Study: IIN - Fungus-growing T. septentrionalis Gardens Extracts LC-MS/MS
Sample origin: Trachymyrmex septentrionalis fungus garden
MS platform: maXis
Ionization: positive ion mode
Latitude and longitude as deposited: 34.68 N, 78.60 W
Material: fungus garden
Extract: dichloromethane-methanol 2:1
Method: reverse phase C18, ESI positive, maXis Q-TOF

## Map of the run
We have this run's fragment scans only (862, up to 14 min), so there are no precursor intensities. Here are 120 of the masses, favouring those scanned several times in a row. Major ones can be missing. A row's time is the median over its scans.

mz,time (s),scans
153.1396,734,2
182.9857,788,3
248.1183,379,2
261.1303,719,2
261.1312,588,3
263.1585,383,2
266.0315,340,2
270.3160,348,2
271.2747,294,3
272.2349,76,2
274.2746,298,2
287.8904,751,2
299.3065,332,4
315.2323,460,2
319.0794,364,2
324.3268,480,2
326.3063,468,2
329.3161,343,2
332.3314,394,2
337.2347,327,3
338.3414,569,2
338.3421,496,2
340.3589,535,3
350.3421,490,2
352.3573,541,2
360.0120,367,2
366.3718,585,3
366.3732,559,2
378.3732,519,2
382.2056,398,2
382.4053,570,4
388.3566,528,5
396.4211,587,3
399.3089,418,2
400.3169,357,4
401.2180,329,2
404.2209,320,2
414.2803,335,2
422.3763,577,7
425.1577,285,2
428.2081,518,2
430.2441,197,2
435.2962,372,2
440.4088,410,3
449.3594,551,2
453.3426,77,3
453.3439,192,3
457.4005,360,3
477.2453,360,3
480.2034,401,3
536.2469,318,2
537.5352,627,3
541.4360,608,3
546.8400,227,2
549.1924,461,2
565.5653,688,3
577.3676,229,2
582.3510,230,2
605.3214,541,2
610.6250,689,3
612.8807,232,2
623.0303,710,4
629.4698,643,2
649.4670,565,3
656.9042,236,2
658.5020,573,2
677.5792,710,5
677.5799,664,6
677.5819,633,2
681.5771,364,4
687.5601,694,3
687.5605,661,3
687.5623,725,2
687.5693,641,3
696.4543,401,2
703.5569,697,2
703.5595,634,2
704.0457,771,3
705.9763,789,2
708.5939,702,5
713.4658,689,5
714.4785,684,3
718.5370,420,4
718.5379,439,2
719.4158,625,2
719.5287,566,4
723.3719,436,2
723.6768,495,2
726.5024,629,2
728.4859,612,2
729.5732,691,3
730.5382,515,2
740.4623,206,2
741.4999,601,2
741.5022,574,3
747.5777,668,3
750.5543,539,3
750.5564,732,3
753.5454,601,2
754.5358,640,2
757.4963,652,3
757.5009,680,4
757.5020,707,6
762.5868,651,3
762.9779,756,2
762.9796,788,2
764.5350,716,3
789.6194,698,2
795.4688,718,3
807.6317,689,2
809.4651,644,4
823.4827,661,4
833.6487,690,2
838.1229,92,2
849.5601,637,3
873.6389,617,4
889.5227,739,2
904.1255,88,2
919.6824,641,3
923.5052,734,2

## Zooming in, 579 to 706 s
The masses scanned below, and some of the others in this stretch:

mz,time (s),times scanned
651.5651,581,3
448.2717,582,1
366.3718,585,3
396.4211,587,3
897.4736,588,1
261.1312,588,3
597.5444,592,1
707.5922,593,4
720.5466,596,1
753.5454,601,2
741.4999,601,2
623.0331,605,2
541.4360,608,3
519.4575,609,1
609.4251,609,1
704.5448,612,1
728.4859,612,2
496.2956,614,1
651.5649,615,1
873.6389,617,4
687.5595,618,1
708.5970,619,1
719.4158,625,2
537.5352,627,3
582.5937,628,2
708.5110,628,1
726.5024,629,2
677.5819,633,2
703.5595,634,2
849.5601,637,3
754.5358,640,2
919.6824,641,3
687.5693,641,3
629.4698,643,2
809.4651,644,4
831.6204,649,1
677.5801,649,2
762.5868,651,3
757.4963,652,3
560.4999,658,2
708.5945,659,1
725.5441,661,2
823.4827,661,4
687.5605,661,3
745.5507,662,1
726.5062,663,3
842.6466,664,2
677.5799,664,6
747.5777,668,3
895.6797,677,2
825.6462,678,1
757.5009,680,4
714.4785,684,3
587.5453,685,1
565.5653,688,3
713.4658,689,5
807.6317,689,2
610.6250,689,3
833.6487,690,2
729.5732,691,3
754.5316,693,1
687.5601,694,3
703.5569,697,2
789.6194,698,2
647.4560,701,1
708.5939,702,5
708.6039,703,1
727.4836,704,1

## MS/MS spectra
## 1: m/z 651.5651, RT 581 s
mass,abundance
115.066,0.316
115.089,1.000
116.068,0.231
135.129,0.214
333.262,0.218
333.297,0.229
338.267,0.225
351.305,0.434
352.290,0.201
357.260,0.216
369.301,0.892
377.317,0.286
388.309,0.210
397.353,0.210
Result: Ion formula probably C39H75N2O5+. This scan alone may not settle the call.

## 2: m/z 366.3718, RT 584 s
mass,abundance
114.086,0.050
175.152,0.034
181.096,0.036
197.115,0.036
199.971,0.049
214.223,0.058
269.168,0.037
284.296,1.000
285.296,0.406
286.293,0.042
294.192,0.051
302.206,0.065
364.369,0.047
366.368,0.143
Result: Ion formula probably C24H48NO+. This scan alone may not settle the call. Estimated probability 0.79.
Peaks:
  m/z 284.296 C18H38NO+ (loss of C6H10)

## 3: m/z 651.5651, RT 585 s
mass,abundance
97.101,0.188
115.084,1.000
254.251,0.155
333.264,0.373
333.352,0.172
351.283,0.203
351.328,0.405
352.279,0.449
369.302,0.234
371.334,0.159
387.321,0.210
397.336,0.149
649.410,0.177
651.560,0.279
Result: Ion C39H75N2O5+, likely [M+H]+ of C39H74N2O5; structure open. Estimated probability 0.88. Likely class: Carboxylic acids and derivatives. This scan alone may not settle the call.
Peaks:
  m/z 651.560 C39H75N2O5+ (precursor)
  m/z 387.321 C21H43N2O4+
  m/z 369.302 C22H41O4+
  m/z 351.328 C23H43O2+
  m/z 351.283 C17H39N2O5+
  m/z 333.352 C24H45+
  m/z 333.264 C18H37O5+
  m/z 97.101 C7H13+
Candidates for C39H74N2O5 [M+H]+, with the chance of each:
  CCCCCCCCC=CCCCCCCCC(=O)OC(CCCCCCCCCCCCC)CC(=O)NC(CCCN)C(=O)O (in silico): 0.07
  CCCCCCCCC=CCCCCCCCC(=O)OC(CCCCCCCC)CCCCCCC(=O)NC(CCCN)C(=O)O: 0.06
  not listed: 0.87

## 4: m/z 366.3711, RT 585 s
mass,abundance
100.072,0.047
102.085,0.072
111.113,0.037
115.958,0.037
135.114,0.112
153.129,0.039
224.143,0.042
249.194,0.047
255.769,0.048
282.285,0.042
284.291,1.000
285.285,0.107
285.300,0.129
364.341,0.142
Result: Composition C24H48NO+; not identified further. This scan alone may not settle the call. Some main peaks are unassigned, so the spectrum may be mixed.

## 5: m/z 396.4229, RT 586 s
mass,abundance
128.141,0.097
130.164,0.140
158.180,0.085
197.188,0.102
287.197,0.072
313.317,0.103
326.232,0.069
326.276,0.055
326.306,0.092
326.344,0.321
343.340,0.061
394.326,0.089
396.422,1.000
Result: Ion formula probably C26H54NO+. This scan alone may not settle the call.

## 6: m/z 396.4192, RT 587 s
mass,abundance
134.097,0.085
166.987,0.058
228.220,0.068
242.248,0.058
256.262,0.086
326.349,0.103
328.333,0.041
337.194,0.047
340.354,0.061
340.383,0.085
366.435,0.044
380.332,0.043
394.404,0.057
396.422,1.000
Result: Ion formula probably C26H54NO+. This scan alone may not settle the call.

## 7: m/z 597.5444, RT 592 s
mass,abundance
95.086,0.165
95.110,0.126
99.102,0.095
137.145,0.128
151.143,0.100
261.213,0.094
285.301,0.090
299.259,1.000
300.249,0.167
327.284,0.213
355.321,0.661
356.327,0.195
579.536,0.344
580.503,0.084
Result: Ion formula probably C37H73O5+.
Peaks:
  m/z 579.536 C37H71O4+ (loss of H2O)
  m/z 355.321 C22H43O3+
  m/z 299.259 C18H35O3+
  m/z 95.086 C7H11+

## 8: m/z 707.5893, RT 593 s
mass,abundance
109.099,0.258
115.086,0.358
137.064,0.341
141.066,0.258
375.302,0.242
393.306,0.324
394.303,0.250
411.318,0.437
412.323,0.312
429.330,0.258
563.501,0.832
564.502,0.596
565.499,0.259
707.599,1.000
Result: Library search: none. No formula scored well. Small ions: 115.086 C5H11N2O+.

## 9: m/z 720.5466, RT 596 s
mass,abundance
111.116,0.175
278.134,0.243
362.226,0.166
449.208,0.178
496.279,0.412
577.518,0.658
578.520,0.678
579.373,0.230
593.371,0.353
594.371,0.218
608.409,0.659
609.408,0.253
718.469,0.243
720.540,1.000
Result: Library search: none. No formula scored well. Small ions: 111.116 C8H15+.

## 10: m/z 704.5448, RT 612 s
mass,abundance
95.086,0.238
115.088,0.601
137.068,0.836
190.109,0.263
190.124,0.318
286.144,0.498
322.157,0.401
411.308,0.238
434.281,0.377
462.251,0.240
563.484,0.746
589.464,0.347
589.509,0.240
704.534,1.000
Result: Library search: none. No formula scored well. Small ions: 115.088 C5H11N2O+, 95.086 C7H11+.

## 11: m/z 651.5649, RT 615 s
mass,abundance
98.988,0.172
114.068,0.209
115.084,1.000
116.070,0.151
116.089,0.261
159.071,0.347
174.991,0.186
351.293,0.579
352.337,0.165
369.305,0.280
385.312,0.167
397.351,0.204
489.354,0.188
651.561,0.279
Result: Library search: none. No formula scored well. Small ions: 116.070 C5H10NO2+.

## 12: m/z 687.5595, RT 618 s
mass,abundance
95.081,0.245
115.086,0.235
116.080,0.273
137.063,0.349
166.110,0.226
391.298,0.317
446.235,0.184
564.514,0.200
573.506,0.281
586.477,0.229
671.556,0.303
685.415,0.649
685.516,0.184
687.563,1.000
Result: Ion formula probably C40H76N2NaO5+. Another ion of the same compound would help confirm this.

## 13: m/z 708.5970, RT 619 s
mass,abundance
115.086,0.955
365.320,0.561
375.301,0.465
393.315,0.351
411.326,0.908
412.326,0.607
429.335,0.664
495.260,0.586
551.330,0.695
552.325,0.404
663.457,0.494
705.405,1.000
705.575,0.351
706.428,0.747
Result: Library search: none. No formula scored well. Small ions: 115.086 C5H11N2O+.

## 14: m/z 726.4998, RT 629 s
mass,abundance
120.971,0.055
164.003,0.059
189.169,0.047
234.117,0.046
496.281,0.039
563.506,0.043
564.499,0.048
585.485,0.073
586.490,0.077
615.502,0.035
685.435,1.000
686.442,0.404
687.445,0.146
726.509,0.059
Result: Ion formula probably C38H74NNaO8P+. Some main peaks are unassigned, so the spectrum may be mixed.

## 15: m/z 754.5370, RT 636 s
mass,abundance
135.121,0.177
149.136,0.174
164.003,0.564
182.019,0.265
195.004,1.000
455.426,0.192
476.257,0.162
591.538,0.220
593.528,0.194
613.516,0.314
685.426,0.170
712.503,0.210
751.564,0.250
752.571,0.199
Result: [M+H]+ of PE 37:4, C42H76NO8P (rule-based lipid annotation).
Peaks:
  m/z 613.516 C40H69O4+ (loss of C2H8NO4P)
  m/z 455.426 C32H55O+
  m/z 195.004 C5H8O6P+

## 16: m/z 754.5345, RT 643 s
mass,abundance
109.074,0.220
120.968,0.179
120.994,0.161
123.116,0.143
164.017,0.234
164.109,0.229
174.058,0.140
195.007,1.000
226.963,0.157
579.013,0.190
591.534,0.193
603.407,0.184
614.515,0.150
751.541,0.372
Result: Ion formula probably C40H78NNaO8P+.

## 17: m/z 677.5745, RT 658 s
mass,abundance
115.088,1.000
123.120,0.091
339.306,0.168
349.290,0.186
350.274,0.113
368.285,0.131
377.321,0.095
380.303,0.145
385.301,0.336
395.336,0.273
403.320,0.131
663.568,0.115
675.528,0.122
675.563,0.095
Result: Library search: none. No formula scored well. Small ions: 115.088 C5H11N2O+.

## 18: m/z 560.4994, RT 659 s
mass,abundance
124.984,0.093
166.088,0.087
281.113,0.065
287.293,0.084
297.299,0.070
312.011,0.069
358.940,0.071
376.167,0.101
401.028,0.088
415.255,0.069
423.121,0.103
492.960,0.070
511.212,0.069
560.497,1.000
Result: Composition C34H67NNaO3+; not identified further. Another ion of the same compound would help confirm this.

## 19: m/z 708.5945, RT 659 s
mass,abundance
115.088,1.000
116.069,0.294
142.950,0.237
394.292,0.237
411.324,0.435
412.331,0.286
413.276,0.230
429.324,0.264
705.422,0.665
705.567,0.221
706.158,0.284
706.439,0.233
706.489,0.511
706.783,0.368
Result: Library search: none. No formula scored well. Small ions: 116.069 C5H10NO2+, 115.088 C5H11N2O+.

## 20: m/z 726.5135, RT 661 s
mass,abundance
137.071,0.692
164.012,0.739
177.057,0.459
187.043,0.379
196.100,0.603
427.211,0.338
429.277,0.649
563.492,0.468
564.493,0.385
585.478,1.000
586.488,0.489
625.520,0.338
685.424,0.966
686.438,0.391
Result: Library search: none. No formula scored well.

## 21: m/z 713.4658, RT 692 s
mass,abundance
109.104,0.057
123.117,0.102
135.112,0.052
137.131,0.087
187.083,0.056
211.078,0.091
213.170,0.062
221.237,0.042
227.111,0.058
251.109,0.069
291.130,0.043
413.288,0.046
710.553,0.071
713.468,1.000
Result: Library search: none. No formula scored well. Small ions: 135.112 C5H15N2O2+, 123.117 C9H15+.

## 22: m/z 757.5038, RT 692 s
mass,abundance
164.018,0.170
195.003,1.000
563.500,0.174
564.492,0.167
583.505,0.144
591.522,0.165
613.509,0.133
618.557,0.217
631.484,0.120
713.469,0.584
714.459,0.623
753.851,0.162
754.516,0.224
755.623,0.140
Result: Ion formula probably C39H75NaO10P+.
Peaks:
  m/z 631.484 C37H69NaO4P+ (loss of C2H6O6)
  m/z 583.505 C37H68NaO3+ (loss of C2H7O7P)
  m/z 195.003 C3H9NaO6P+

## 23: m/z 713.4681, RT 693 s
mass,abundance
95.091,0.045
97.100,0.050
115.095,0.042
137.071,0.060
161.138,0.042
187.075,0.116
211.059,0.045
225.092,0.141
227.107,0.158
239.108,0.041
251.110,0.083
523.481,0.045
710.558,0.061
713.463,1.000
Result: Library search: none. No formula scored well. Small ions: 97.100 C7H13+.

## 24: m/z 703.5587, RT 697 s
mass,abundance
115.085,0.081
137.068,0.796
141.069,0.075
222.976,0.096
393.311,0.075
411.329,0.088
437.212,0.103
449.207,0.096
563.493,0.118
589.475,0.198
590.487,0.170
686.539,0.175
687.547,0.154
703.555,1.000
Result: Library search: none. No formula scored well.

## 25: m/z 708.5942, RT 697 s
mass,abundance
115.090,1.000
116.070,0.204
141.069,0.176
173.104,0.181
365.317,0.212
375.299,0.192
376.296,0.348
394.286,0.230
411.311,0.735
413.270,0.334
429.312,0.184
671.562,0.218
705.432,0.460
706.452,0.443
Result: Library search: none. No formula scored well. Small ions: 141.069 C11H9+, 116.070 C5H10NO2+.

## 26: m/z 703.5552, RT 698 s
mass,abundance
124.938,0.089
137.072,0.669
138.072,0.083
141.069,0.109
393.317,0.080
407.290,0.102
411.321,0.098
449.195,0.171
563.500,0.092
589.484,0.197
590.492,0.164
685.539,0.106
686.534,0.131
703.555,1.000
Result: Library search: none. No formula scored well.

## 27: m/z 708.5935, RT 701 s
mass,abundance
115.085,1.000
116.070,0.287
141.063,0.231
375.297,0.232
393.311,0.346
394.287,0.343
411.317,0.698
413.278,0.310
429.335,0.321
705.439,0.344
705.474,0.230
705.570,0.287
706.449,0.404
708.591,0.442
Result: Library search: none. No formula scored well. Small ions: 116.070 C5H10NO2+.

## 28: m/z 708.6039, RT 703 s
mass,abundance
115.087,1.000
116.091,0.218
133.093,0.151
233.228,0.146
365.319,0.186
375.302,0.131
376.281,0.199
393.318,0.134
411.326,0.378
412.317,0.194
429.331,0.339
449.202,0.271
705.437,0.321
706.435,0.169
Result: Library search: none. No formula scored well. Small ions: 115.087 C5H11N2O+.

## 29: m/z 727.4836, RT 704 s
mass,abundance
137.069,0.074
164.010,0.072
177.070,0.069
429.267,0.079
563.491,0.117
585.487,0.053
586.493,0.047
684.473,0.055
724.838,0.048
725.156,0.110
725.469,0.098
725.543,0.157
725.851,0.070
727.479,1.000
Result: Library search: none. No formula scored well.

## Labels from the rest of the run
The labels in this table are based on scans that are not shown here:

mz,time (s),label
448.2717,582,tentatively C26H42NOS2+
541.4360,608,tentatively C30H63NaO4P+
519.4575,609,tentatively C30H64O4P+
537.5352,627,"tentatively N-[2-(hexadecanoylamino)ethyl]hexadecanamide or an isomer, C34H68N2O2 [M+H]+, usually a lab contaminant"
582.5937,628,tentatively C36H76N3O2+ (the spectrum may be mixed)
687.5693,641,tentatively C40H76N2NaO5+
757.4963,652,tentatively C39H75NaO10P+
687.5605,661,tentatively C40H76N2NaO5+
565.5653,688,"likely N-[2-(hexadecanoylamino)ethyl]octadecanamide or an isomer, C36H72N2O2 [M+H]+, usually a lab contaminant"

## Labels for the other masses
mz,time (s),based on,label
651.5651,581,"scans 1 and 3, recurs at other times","probably C39H74N2O5 [M+H]+ (perhaps background, or a peak's tail)"
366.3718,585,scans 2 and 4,tentatively C24H48NO+
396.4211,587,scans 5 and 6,tentatively C26H54NO+
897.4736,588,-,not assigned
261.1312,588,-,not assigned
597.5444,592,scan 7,tentatively C37H73O5+
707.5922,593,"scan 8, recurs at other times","not assigned (perhaps background, or a peak's tail)"
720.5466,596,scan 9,not assigned
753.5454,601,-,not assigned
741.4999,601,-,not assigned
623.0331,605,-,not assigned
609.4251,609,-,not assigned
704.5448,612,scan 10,not assigned
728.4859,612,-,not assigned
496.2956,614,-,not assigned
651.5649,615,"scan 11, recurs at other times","not assigned (perhaps background, or a peak's tail)"
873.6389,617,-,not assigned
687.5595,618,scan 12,tentatively C40H76N2NaO5+
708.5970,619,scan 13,not assigned
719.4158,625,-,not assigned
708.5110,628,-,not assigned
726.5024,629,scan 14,tentatively C38H74NNaO8P+ (the spectrum may be mixed)
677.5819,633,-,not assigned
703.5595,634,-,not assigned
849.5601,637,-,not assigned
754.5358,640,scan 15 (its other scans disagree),"PE 37:4, C42H76NO8P [M+H]+"
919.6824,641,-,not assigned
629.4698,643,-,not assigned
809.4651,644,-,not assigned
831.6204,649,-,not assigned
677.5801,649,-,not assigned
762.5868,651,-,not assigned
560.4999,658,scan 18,probably C34H67NNaO3+
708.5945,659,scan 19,not assigned
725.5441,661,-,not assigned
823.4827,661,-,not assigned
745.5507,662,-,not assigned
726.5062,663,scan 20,not assigned
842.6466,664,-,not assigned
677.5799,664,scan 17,not assigned
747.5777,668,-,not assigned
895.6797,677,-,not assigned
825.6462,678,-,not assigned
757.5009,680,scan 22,tentatively C39H75NaO10P+
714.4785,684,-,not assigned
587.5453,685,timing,"probably [M+Na]+ of the molecule that gives 565.5653 (likely N-[2-(hexadecanoylamino)ethyl]octadecanamide or an isomer), usually a lab contaminant"
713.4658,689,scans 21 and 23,not assigned
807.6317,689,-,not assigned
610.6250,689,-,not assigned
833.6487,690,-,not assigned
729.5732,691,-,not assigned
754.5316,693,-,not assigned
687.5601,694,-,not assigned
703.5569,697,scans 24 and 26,not assigned
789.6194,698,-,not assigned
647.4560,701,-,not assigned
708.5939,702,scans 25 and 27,not assigned
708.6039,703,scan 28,not assigned
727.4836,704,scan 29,not assigned

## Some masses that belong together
- At 688 s, 2 masses probably come from one molecule, likely N-[2-(hexadecanoylamino)ethyl]octadecanamide or an isomer (C36H72N2O2), usually a lab contaminant: 565.5653 [M+H]+ and 587.5453 [M+Na]+.